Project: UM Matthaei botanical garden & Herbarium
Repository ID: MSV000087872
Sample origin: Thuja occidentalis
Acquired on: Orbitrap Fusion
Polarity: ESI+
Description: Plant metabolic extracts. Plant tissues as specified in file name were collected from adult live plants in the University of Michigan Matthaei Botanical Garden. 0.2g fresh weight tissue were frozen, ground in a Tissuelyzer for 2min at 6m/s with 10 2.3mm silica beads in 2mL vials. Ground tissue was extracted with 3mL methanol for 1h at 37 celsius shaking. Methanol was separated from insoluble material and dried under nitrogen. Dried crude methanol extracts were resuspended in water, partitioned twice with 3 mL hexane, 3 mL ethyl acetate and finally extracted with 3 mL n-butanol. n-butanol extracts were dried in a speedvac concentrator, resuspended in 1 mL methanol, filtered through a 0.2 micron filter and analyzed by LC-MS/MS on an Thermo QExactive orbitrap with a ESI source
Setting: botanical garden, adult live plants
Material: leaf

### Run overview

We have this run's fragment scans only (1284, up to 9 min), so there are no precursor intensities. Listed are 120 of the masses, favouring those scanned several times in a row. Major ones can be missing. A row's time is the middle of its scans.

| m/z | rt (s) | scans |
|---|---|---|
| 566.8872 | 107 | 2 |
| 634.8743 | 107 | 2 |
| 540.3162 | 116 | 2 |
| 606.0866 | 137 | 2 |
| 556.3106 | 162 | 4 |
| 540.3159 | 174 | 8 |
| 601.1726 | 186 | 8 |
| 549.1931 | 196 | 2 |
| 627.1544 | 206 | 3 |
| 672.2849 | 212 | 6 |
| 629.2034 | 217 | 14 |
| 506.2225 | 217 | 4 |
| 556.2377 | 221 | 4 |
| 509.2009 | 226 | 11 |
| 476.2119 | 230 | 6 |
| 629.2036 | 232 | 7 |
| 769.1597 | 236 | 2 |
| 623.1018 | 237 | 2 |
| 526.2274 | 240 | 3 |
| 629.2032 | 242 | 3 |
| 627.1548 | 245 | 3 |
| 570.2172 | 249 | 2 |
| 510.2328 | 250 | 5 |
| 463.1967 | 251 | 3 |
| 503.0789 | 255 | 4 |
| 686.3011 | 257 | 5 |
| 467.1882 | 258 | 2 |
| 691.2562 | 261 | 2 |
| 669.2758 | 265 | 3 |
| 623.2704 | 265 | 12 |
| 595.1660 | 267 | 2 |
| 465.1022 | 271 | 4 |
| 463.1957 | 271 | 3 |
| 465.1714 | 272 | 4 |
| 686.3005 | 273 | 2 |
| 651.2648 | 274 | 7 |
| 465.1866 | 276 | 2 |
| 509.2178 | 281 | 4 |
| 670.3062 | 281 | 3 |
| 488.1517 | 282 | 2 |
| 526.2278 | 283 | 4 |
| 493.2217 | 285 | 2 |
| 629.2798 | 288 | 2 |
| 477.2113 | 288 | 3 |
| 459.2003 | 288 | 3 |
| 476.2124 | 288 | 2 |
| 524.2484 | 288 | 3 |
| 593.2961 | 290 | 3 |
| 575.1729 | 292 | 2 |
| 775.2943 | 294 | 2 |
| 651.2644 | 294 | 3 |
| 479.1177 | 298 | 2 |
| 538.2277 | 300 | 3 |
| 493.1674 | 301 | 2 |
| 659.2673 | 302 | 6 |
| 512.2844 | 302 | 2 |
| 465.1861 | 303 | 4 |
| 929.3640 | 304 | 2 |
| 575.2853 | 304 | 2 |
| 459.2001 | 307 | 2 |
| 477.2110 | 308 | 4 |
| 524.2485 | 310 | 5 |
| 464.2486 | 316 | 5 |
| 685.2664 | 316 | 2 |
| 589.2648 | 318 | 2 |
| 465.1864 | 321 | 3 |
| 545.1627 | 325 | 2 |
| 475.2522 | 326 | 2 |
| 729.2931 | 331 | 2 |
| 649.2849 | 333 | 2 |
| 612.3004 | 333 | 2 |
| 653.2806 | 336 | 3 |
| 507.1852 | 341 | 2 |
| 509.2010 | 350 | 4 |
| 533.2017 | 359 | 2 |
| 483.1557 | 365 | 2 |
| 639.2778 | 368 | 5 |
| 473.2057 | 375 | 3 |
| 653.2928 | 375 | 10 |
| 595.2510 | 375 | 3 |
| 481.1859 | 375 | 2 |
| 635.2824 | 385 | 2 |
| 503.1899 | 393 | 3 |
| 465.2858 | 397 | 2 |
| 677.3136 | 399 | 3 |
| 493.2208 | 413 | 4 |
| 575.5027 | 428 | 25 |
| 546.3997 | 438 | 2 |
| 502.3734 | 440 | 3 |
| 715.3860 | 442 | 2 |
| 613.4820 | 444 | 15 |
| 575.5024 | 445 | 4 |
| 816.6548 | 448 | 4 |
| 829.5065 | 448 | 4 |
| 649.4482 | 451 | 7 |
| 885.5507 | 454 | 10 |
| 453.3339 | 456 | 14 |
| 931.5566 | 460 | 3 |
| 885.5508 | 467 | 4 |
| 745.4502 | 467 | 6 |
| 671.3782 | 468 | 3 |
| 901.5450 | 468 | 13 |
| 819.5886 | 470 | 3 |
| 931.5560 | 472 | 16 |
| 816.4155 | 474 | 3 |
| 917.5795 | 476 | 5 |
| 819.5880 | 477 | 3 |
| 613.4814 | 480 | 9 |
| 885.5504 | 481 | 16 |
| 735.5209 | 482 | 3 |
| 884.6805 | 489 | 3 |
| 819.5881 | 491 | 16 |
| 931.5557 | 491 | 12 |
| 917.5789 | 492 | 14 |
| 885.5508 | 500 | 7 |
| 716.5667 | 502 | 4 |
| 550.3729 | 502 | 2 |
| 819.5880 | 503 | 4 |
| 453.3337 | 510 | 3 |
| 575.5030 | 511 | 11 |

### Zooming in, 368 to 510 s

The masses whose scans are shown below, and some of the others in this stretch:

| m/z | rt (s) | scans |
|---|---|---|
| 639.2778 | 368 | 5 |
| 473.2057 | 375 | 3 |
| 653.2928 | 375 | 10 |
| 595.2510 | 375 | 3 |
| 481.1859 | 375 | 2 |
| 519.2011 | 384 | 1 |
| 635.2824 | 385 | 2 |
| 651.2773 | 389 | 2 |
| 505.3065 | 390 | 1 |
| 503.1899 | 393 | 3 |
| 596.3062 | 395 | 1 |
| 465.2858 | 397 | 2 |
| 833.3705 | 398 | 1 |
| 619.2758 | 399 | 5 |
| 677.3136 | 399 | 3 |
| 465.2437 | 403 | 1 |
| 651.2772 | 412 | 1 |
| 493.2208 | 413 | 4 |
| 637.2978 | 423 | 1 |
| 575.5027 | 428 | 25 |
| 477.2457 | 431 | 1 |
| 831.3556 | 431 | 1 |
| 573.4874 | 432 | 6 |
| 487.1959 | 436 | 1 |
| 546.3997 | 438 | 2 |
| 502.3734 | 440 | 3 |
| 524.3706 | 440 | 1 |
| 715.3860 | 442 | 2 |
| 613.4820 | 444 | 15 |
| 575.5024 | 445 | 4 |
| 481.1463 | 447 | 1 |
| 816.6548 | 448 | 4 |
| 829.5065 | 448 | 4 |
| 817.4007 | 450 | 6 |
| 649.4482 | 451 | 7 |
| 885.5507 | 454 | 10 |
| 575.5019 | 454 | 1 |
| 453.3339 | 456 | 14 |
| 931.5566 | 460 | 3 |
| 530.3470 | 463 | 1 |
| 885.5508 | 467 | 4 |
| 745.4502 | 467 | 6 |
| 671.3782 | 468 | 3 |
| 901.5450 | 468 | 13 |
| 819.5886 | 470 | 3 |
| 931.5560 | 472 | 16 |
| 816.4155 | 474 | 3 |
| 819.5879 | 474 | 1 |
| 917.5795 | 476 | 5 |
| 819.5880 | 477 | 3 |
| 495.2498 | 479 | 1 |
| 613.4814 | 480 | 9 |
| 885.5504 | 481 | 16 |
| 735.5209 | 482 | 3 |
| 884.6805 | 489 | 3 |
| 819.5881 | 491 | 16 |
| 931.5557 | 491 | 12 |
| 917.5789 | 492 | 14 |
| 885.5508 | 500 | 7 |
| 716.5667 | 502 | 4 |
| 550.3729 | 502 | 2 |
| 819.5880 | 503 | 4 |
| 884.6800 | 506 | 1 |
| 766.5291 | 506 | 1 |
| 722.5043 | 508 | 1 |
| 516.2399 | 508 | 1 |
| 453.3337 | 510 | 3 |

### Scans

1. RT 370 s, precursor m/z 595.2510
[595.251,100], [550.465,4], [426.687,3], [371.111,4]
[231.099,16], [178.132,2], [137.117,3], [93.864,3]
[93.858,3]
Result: Tentative composition C31H40NaO10+. Confidence 0.68.
Peak assignments: 231.099 = C12H16NaO3+; 371.111 = C18H20NaO7+; 595.251 = C31H40NaO10+ (precursor)

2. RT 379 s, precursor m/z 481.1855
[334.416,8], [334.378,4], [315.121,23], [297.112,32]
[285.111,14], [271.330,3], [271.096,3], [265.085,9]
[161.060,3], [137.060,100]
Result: Tentative composition C27H29O8+. Confidence 0.86.
Peak assignments: 137.060 = C8H9O2+; 265.085 = C17H13O3+; 285.111 = C17H17O4+; 297.112 = C18H17O4+; 315.121 = C18H19O5+

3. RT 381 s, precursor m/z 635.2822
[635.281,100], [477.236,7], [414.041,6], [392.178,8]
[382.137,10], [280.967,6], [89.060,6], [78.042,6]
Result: Tentative composition C31H43N2O12+. This ion alone may not settle the call. Confidence 0.58.
Peak assignments: 89.060 = C4H9O2+; 382.137 = C17H22N2O8+•; 392.178 = C13H30NO12+; 635.281 = C31H43N2O12+ (precursor)

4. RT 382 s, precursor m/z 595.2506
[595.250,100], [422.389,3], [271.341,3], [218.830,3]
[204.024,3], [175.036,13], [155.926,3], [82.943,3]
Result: Tentative composition C31H40NaO10+. A better scan would help confirm this.

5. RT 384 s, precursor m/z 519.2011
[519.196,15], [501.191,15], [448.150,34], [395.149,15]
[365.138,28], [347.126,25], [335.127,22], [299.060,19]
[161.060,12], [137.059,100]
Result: Ion formula C30H31O8+; adduct and structure open. Confidence 0.93.
Peak assignments: 137.059 = C8H9O2+; 161.060 = C10H9O2+; 335.127 = C21H19O4+; 365.138 = C22H21O5+; 395.149 = C23H23O6+; 448.150 = C26H24O7+•; 501.191 = C30H29O7+ (loss of H2O); 519.196 = C30H31O8+ (precursor)

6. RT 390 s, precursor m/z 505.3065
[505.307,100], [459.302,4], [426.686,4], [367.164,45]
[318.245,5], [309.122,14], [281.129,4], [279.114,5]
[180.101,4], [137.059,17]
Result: Tentative composition C31H41N2O4+. Confidence 0.83.
Peak assignments: 137.059 = C8H9O2+; 180.101 = C10H14NO2+; 279.114 = C17H15N2O2+; 281.129 = C17H17N2O2+; 318.245 = C20H32NO2+; 367.164 = C21H23N2O4+; 459.302 = C30H39N2O2+ (loss of CH2O2); 505.307 = C31H41N2O4+ (precursor)

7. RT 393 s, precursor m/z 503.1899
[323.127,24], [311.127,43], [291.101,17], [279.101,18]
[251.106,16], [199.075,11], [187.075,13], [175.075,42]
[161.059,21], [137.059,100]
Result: Ion formula C26H31O10+; adduct and structure open. Confidence 1.00.
Peak assignments: 137.059 = C8H9O2+; 161.059 = C10H9O2+; 175.075 = C11H11O2+; 187.075 = C12H11O2+; 199.075 = C13H11O2+; 251.106 = C17H15O2+; 279.101 = C18H15O3+; 291.101 = C19H15O3+; 311.127 = C19H19O4+; 323.127 = C20H19O4+

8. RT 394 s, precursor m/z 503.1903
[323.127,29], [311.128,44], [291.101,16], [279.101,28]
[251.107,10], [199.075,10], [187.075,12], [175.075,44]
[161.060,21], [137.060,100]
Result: Ion formula C26H31O10+; adduct and structure open. Confidence 1.00.
Peak assignments: 137.060 = C8H9O2+; 161.060 = C10H9O2+; 175.075 = C11H11O2+; 187.075 = C12H11O2+; 199.075 = C13H11O2+; 251.107 = C17H15O2+; 279.101 = C18H15O3+; 291.101 = C19H15O3+; 311.128 = C19H19O4+; 323.127 = C20H19O4+

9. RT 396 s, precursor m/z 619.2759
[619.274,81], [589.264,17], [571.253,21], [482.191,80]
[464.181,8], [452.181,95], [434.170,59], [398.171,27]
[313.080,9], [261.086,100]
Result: Ranked ion formulas (unconfirmed): C33H39N4O8+ 0.10. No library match.

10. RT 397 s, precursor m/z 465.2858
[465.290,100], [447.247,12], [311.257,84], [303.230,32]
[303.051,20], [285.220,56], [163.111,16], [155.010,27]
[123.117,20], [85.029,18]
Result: By mass alone: 123.117 C9H15+, 85.029 C4H5O2+. Ranked ion formulas (unconfirmed): C27H37N4O3+ 0.11. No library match.

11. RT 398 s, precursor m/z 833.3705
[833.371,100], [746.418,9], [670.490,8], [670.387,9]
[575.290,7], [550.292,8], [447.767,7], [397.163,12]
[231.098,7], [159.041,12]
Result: Tentative composition C41H62KO15+. This ion alone may not settle the call.

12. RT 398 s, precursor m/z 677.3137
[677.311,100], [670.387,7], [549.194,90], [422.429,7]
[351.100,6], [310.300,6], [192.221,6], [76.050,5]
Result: Tentative composition C30H52NaO15+. The selected precursor is its M+2 isotope peak.

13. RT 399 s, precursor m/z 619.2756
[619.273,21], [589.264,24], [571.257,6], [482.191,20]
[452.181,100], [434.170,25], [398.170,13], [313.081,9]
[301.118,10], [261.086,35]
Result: Mass differences fit CH2O to 589.264. Ranked ion formulas (unconfirmed): C33H39N4O8+ 0.14. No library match.

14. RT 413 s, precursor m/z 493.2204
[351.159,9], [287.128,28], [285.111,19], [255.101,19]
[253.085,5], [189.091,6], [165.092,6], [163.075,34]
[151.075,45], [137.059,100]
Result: Tentative composition C29H33O7+. Confidence 0.81.
Peak assignments: 137.059 = C8H9O2+; 151.075 = C9H11O2+; 163.075 = C10H11O2+; 165.092 = C10H13O2+; 189.091 = C12H13O2+; 253.085 = C16H13O3+; 255.101 = C16H15O3+; 287.128 = C17H19O4+; 351.159 = C22H23O4+

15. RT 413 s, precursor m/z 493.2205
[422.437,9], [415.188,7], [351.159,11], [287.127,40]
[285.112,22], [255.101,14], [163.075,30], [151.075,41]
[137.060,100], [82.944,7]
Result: Tentative composition C29H33O7+. Confidence 0.81.
Peak assignments: 137.060 = C8H9O2+; 151.075 = C9H11O2+; 163.075 = C10H11O2+; 255.101 = C16H15O3+; 285.112 = C17H17O4+; 287.127 = C17H19O4+; 351.159 = C22H23O4+

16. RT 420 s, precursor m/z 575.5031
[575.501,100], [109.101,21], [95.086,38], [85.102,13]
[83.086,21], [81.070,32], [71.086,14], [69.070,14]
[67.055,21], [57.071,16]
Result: C37H67O4+; most likely C37H68O5 as [M+H-H2O]+. No structure assigned. Confidence 0.74.
Peak assignments: 57.071 = C4H9+; 67.055 = C5H7+; 69.070 = C5H9+; 71.086 = C5H11+; 81.070 = C6H9+; 83.086 = C6H11+; 85.102 = C6H13+; 95.086 = C7H11+; 109.101 = C8H13+; 575.501 = C37H67O4+ (precursor)

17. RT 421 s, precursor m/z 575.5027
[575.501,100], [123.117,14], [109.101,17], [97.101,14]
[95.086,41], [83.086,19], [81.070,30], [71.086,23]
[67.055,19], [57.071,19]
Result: C37H67O4+; most likely C37H68O5 as [M+H-H2O]+. No structure assigned. Confidence 0.81.
Peak assignments: 57.071 = C4H9+; 67.055 = C5H7+; 71.086 = C5H11+; 81.070 = C6H9+; 83.086 = C6H11+; 95.086 = C7H11+; 97.101 = C7H13+; 109.101 = C8H13+; 123.117 = C9H15+; 575.501 = C37H67O4+ (precursor)

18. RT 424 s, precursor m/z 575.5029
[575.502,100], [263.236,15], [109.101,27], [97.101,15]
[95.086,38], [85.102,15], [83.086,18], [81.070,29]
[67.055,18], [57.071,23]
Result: C37H67O4+; most likely C37H68O5 as [M+H-H2O]+. No structure assigned. Confidence 0.80.
Peak assignments: 57.071 = C4H9+; 67.055 = C5H7+; 81.070 = C6H9+; 83.086 = C6H11+; 85.102 = C6H13+; 95.086 = C7H11+; 97.101 = C7H13+; 109.101 = C8H13+; 263.236 = C18H31O+; 575.502 = C37H67O4+ (precursor)

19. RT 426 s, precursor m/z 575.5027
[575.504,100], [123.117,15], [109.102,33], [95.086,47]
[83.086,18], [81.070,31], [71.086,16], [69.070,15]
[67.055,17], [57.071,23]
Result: C37H67O4+; most likely C37H68O5 as [M+H-H2O]+. No structure assigned. Confidence 0.82.
Peak assignments: 57.071 = C4H9+; 67.055 = C5H7+; 69.070 = C5H9+; 71.086 = C5H11+; 81.070 = C6H9+; 83.086 = C6H11+; 95.086 = C7H11+; 109.102 = C8H13+; 123.117 = C9H15+; 575.504 = C37H67O4+ (precursor)

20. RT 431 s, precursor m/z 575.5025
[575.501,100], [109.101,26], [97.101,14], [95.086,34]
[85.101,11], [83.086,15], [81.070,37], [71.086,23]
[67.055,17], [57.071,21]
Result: C37H67O4+; most likely C37H68O5 as [M+H-H2O]+. No structure assigned. Confidence 0.81.
Peak assignments: 57.071 = C4H9+; 67.055 = C5H7+; 71.086 = C5H11+; 81.070 = C6H9+; 83.086 = C6H11+; 85.101 = C6H13+; 95.086 = C7H11+; 97.101 = C7H13+; 109.101 = C8H13+; 575.501 = C37H67O4+ (precursor)

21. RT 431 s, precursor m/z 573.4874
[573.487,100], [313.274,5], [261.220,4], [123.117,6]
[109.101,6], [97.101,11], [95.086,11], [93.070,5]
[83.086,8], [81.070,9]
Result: Tentative composition C37H65O4+.
Peak assignments: 81.070 = C6H9+; 83.086 = C6H11+; 93.070 = C7H9+; 95.086 = C7H11+; 97.101 = C7H13+; 109.101 = C8H13+; 123.117 = C9H15+; 261.220 = C18H29O+; 313.274 = C19H37O3+; 573.487 = C37H65O4+ (precursor)

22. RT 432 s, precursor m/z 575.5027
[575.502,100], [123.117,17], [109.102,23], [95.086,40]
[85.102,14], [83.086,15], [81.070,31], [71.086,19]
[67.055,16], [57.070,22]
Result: C37H67O4+; most likely C37H68O5 as [M+H-H2O]+. No structure assigned. Confidence 0.82.
Peak assignments: 57.070 = C4H9+; 67.055 = C5H7+; 71.086 = C5H11+; 81.070 = C6H9+; 83.086 = C6H11+; 85.102 = C6H13+; 95.086 = C7H11+; 109.102 = C8H13+; 123.117 = C9H15+; 575.502 = C37H67O4+ (precursor)

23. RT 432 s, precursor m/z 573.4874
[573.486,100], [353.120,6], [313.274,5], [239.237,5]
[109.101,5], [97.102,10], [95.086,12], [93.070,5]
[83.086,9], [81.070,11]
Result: Tentative composition C37H65O4+.
Peak assignments: 81.070 = C6H9+; 83.086 = C6H11+; 93.070 = C7H9+; 95.086 = C7H11+; 97.102 = C7H13+; 109.101 = C8H13+; 239.237 = C16H31O+; 313.274 = C19H37O3+; 573.486 = C37H65O4+ (precursor)

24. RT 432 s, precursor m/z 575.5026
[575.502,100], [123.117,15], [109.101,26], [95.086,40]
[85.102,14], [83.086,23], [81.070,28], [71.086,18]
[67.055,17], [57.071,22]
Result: C37H67O4+; most likely C37H68O5 as [M+H-H2O]+. No structure assigned. Confidence 0.75.
Peak assignments: 57.071 = C4H9+; 67.055 = C5H7+; 71.086 = C5H11+; 81.070 = C6H9+; 83.086 = C6H11+; 85.102 = C6H13+; 95.086 = C7H11+; 109.101 = C8H13+; 123.117 = C9H15+; 575.502 = C37H67O4+ (precursor)

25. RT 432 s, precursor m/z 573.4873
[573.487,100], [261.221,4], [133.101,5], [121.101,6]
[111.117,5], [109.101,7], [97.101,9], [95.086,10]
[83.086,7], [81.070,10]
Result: Tentative composition C37H65O4+.
Peak assignments: 81.070 = C6H9+; 83.086 = C6H11+; 95.086 = C7H11+; 97.101 = C7H13+; 109.101 = C8H13+; 111.117 = C8H15+; 121.101 = C9H13+; 133.101 = C10H13+; 261.221 = C18H29O+; 573.487 = C37H65O4+ (precursor)

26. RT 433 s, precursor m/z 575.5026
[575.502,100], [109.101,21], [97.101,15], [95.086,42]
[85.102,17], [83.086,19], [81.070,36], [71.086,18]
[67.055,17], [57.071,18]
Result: C37H67O4+; most likely C37H68O5 as [M+H-H2O]+. No structure assigned. Confidence 0.75.
Peak assignments: 57.071 = C4H9+; 67.055 = C5H7+; 71.086 = C5H11+; 81.070 = C6H9+; 83.086 = C6H11+; 85.102 = C6H13+; 95.086 = C7H11+; 97.101 = C7H13+; 109.101 = C8H13+; 575.502 = C37H67O4+ (precursor)

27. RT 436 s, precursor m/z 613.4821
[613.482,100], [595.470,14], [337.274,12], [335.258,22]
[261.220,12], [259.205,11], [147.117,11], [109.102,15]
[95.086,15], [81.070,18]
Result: C39H65O5+; most likely C39H64O5 as [M+H]+. No structure assigned. Confidence 0.89. Likely class: Glycerolipids.
Peak assignments: 81.070 = C6H9+; 95.086 = C7H11+; 109.102 = C8H13+; 147.117 = C11H15+; 259.205 = C18H27O+; 335.258 = C21H35O3+; 337.274 = C21H37O3+; 595.470 = C39H63O4+ (loss of H2O); 613.482 = C39H65O5+ (precursor)

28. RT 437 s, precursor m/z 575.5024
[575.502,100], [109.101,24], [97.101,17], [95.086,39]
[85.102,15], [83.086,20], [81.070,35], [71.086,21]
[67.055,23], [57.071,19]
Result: C37H67O4+; most likely C37H68O5 as [M+H-H2O]+. No structure assigned. Confidence 0.88. Likely class: Glycerolipids.
Peak assignments: 57.071 = C4H9+; 67.055 = C5H7+; 71.086 = C5H11+; 81.070 = C6H9+; 83.086 = C6H11+; 85.102 = C6H13+; 95.086 = C7H11+; 97.101 = C7H13+; 109.101 = C8H13+; 575.502 = C37H67O4+ (precursor)

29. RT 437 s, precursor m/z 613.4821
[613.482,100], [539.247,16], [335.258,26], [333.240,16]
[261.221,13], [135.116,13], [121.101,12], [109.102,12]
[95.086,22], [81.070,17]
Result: Tentative composition C39H65O5+.
Peak assignments: 81.070 = C6H9+; 95.086 = C7H11+; 109.102 = C8H13+; 121.101 = C9H13+; 135.116 = C10H15+; 261.221 = C18H29O+; 335.258 = C21H35O3+; 613.482 = C39H65O5+ (precursor)

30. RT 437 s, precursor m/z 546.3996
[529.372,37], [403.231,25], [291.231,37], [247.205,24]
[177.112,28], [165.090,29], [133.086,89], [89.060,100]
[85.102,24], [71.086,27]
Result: Ion formula C29H56NO8+; adduct and structure open. Confidence 1.00. Likely class: Phenol ethers.
Peak assignments: 71.086 = C5H11+; 85.102 = C6H13+; 165.090 = C10H13O2+; 247.205 = C17H27O+; 291.231 = C19H31O2+; 529.372 = C29H53O8+ (loss of NH3)

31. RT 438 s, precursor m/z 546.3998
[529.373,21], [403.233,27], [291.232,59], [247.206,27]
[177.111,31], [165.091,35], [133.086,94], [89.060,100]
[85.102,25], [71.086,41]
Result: Tentatively CCCCCCCCCc1ccc(OCCOCCOCCOCCOCCOCCOCCO)cc1 or a related isomer (C29H52O8, [M+NH4]+). Confidence 0.52. Likely class: Benzene and substituted derivatives.
Peak assignments: 71.086 = C5H11+; 85.102 = C6H13+; 165.091 = C10H13O2+; 247.206 = C17H27O+; 291.232 = C19H31O2+; 403.233 = C20H35O8+; 529.373 = C29H53O8+ (loss of NH3)
Ranked candidates for C29H52O8 [M+NH4]+: CCCCCCCCCc1ccc(OCCOCCOCCOCCOCCOCCOCCO)cc1: 21%; CCCCCCC(C)(C)c1ccc(OCCOCCOCCOCCOCCOCCOCCO)cc1: 18%; none of these: 61%

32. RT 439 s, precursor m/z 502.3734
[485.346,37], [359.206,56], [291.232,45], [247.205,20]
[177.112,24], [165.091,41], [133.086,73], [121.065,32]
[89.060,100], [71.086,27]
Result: C27H52NO7+; most likely C27H48O7 as [M+NH4]+. No structure assigned. Confidence 0.98. Likely class: Benzene and substituted derivatives.
Peak assignments: 71.086 = C5H11+; 121.065 = C8H9O+; 165.091 = C10H13O2+; 247.205 = C17H27O+; 359.206 = C18H31O7+; 485.346 = C27H49O7+ (loss of NH3)
Ranked candidates for C27H48O7 [M+NH4]+: CCCCCCC(C)(C)c1ccc(OCCOCCOCCOCCOCCOCCO)cc1: 21%; CCCCCCCCCc1ccc(OCCOCCOCCOCCOCCOCCO)cc1: 14%; none of these: 65%

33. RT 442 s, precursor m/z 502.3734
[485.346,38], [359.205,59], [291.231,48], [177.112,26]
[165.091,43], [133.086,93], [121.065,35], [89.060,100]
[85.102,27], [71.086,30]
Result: C27H52NO7+; most likely C27H48O7 as [M+NH4]+. No structure assigned. Confidence 0.98. Likely class: Benzene and substituted derivatives.
Peak assignments: 71.086 = C5H11+; 85.102 = C6H13+; 121.065 = C8H9O+; 165.091 = C10H13O2+; 359.205 = C18H31O7+; 485.346 = C27H49O7+ (loss of NH3)
Ranked candidates for C27H48O7 [M+NH4]+: CCCCCCC(C)(C)c1ccc(OCCOCCOCCOCCOCCOCCO)cc1: 21%; CCCCCCCCCc1ccc(OCCOCCOCCOCCOCCOCCO)cc1: 14%; none of these: 65%

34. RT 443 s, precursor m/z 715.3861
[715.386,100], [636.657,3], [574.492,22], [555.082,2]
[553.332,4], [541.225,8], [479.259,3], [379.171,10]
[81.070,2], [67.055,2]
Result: Mass differences fit C6H10O5 to 553.332. By mass alone: 81.070 C6H9+, 67.055 C5H7+. No confident formula. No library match.

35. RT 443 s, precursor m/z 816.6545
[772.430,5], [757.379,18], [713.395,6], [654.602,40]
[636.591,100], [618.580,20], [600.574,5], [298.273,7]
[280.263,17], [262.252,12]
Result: Tentatively the lipid HexCer 40:1;O4 (C46H89NO10, [M+H]+). Confidence 0.65.
Peak assignments: 262.252 = C18H32N+; 280.263 = C18H34NO+; 298.273 = C18H36NO2+; 618.580 = C40H76NO3+; 636.591 = C40H78NO4+; 654.602 = C40H80NO5+

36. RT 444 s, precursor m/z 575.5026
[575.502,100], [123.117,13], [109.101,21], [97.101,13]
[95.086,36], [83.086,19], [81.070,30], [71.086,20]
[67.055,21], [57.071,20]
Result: C37H67O4+; most likely C37H68O5 as [M+H-H2O]+. No structure assigned. Confidence 0.89. Likely class: Glycerolipids.
Peak assignments: 57.071 = C4H9+; 67.055 = C5H7+; 71.086 = C5H11+; 81.070 = C6H9+; 83.086 = C6H11+; 95.086 = C7H11+; 97.101 = C7H13+; 109.101 = C8H13+; 123.117 = C9H15+; 575.502 = C37H67O4+ (precursor)

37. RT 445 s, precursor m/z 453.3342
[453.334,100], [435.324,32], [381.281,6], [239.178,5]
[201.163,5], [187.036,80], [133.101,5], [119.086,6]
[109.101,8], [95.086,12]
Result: Tentative composition C28H46NaO3+. Confidence 0.57.
Peak assignments: 95.086 = C7H11+; 109.101 = C8H13+; 119.086 = C9H11+; 133.101 = C10H13+; 187.036 = C9H8NaO3+; 201.163 = C15H21+; 435.324 = C28H44NaO2+ (loss of H2O); 453.334 = C28H46NaO3+ (precursor)

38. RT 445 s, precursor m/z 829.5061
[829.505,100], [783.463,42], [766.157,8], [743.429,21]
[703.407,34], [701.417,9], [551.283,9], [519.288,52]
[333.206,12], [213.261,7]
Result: Tentative composition C42H73N2O14+. This ion alone may not settle the call. Confidence 0.62.
Peak assignments: 333.206 = C20H29O4+; 701.417 = C39H59NO10+•; 703.407 = C39H59O11+; 783.463 = C40H67N2O13+ (loss of C2H6O); 829.505 = C42H73N2O14+ (precursor)

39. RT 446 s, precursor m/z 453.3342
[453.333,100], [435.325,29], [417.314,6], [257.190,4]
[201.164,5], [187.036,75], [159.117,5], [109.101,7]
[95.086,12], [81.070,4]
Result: Mass differences fit H2O to 435.325. Ranked ion formulas (unconfirmed): C23H50O6P+ 0.85; C28H46NaO3+ 0.09. The first would be C23H49O6P as [M+H]+. If C23H50O6P+: peaks explained: 435.325 C23H48O5P+, 417.314 C23H46O4P+, 201.164 C15H21+, 187.036 C4H12O6P+, 159.117 C12H15+, 109.101 C8H13+, 95.086 C7H11+, 81.070 C6H9+. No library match.

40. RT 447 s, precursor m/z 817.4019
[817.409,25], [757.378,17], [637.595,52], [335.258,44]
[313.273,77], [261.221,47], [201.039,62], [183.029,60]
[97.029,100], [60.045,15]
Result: By mass alone: 97.029 C5H5O2+, 60.045 C2H6NO+. No confident formula. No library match.

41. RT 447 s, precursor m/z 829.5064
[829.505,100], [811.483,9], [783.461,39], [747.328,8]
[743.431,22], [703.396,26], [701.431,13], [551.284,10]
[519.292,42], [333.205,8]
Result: Tentative composition C42H73N2O14+. This ion alone may not settle the call. Confidence 0.66.
Peak assignments: 519.292 = C24H43N2O10+; 743.431 = C37H63N2O13+ (loss of C5H10O); 783.461 = C40H67N2O13+ (loss of C2H6O); 829.505 = C42H73N2O14+ (precursor)

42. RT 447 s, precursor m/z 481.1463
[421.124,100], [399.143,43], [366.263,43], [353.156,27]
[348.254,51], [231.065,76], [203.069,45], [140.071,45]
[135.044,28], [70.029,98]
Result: Mass differences fit C2H4O2 to 421.124. By mass alone: 140.071 C7H10NO2+, 70.029 C3H4NO+. No confident formula. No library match.

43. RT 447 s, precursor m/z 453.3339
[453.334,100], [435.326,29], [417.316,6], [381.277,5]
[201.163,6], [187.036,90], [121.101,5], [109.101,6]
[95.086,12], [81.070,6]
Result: Tentative composition C28H46NaO3+. A better scan would help confirm this. Confidence 0.74.
Peak assignments: 81.070 = C6H9+; 95.086 = C7H11+; 109.101 = C8H13+; 121.101 = C9H13+; 187.036 = C9H8NaO3+; 201.163 = C15H21+; 381.277 = C24H38NaO2+ (loss of C4H8O); 435.326 = C28H44NaO2+ (loss of H2O); 453.334 = C28H46NaO3+ (precursor)

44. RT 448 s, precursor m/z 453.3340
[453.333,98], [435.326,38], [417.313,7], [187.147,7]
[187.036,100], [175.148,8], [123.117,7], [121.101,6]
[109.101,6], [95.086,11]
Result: Tentative composition C28H46NaO3+. A better scan would help confirm this. Confidence 0.74.
Peak assignments: 95.086 = C7H11+; 109.101 = C8H13+; 121.101 = C9H13+; 123.117 = C9H15+; 175.148 = C13H19+; 187.036 = C9H8NaO3+; 187.147 = C14H19+; 435.326 = C28H44NaO2+ (loss of H2O); 453.333 = C28H46NaO3+ (precursor)

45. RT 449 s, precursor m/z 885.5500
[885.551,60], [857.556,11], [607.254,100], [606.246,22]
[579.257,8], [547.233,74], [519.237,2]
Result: Tentatively Pheophytin-b, C=Cc1c(C)c2cc3nc(c4c5[nH]c(cc6nc(cc1[nH]2)C(C=O)=C6CC)c(C)c5C(=O)C4C(=O)OC)C(CCC(=O)OCC=C(C)CCCC(C)CCCC(C)CCCC(C)C)C3C or a related isomer (C55H72N4O6, [M+H]+). Confidence 0.67. Likely class: Tetrapyrroles and derivatives.
Peak assignments: 547.233 = C33H31N4O4+; 606.246 = C35H34N4O6+•; 607.254 = C35H35N4O6+; 857.556 = C54H73N4O5+ (loss of CO); 885.551 = C55H73N4O6+ (precursor)

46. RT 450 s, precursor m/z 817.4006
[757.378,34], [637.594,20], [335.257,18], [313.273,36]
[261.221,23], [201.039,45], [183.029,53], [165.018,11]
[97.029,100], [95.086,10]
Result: Mass differences fit C2H4O2 to 757.378. By mass alone: 97.029 C5H5O2+, 95.086 C7H11+. No confident formula. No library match.

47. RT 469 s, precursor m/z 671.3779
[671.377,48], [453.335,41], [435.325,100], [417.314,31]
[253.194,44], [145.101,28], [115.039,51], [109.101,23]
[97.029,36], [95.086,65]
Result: Ranked ion formulas (unconfirmed): C38H55O10+ 0.58. The first would be C38H54O10 as [M+H]+. If C38H55O10+: assigned product ions: 453.335 C30H45O3+, 435.325 C30H43O2+, 417.314 C30H41O+, 253.194 C19H25+, 145.101 C11H13+, 115.039 C5H7O3+, 109.101 C8H13+, 97.029 C5H5O2+, 95.086 C7H11+. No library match.

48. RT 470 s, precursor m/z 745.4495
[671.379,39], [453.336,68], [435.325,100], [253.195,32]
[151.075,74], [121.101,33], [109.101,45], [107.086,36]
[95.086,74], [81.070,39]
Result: By mass alone: 121.101 C9H13+, 109.101 C8H13+, 107.086 C8H11+, 95.086 C7H11+, 81.070 C6H9+. Ranked ion formulas (unconfirmed): C42H65O11+ 0.13. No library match.

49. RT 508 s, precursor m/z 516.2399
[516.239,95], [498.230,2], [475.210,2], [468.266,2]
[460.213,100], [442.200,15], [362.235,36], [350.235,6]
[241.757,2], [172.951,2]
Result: Ranked ion formulas (unconfirmed): C26H39NNaO6S+ 0.17. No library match.

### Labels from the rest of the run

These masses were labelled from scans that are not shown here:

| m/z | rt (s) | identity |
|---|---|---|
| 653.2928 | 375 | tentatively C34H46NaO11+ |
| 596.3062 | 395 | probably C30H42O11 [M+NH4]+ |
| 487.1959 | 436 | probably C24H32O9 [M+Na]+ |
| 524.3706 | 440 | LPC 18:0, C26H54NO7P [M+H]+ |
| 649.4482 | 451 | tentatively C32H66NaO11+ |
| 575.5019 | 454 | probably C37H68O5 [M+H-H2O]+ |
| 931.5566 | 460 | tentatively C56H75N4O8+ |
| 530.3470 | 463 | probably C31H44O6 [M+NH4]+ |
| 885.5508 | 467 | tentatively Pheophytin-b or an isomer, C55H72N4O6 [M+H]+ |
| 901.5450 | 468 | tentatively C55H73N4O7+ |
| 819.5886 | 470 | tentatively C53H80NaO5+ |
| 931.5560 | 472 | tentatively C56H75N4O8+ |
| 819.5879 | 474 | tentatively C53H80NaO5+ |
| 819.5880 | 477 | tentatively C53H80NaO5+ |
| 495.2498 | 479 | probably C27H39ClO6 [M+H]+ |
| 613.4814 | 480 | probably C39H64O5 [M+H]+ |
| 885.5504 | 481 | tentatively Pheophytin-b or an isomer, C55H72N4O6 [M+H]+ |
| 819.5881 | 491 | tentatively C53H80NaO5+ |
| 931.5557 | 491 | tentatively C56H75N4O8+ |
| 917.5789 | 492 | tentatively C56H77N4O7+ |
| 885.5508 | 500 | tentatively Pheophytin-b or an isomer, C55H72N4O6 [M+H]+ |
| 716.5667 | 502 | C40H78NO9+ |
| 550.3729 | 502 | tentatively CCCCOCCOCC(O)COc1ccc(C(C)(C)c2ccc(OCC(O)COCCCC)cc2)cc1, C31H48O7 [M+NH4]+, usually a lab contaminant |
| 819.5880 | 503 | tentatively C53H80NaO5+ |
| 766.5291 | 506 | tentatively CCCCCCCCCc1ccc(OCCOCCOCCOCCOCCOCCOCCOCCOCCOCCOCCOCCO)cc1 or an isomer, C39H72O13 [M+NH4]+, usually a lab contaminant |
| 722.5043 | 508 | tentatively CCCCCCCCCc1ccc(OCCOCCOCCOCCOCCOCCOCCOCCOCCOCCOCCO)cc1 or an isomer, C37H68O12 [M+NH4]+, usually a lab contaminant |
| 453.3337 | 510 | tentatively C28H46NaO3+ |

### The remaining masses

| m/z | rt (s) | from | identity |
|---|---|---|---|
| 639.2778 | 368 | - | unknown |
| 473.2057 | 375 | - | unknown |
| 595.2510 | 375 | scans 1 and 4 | tentatively C31H40NaO10+ |
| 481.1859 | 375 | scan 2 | tentatively C27H29O8+ |
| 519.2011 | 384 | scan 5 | C30H31O8+ |
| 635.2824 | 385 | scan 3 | tentatively C31H43N2O12+ |
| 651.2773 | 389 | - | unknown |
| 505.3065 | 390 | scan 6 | tentatively C31H41N2O4+ |
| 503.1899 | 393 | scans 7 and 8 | C26H31O10+ |
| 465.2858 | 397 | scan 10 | unknown |
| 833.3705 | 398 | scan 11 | tentatively C41H62KO15+ |
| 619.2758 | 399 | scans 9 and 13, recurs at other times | unknown (perhaps background, or a peak's tail) |
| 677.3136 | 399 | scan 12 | perhaps an isotope peak of C30H52NaO15+ |
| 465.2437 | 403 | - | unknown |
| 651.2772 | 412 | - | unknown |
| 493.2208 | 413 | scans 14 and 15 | tentatively C29H33O7+ |
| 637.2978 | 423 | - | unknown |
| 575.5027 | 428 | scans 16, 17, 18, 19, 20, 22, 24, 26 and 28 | probably C37H68O5 [M+H-H2O]+ |
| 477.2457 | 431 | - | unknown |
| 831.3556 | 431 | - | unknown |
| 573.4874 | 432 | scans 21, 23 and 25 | tentatively C37H65O4+ |
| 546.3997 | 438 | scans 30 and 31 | tentatively CCCCCCCCCc1ccc(OCCOCCOCCOCCOCCOCCOCCO)cc1 or an isomer, C29H52O8 [M+NH4]+, usually a lab contaminant |
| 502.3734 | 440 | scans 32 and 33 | probably C27H48O7 [M+NH4]+ |
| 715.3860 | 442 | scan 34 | unknown |
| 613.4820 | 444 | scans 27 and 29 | probably C39H64O5 [M+H]+ |
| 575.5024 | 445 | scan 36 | probably C37H68O5 [M+H-H2O]+ |
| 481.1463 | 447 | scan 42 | unknown |
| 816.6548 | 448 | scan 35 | tentatively HexCer 40:1;O4, C46H89NO10 [M+H]+ |
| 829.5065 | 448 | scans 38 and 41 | tentatively C42H73N2O14+ |
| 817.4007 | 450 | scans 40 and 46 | unknown |
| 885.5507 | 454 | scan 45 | tentatively Pheophytin-b or an isomer, C55H72N4O6 [M+H]+ |
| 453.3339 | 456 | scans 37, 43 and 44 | tentatively C28H46NaO3+ |
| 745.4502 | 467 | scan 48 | unknown |
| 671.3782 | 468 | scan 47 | unknown |
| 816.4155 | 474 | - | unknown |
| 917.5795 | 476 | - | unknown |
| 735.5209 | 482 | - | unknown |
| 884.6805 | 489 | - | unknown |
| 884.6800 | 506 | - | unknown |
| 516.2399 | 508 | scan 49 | unknown |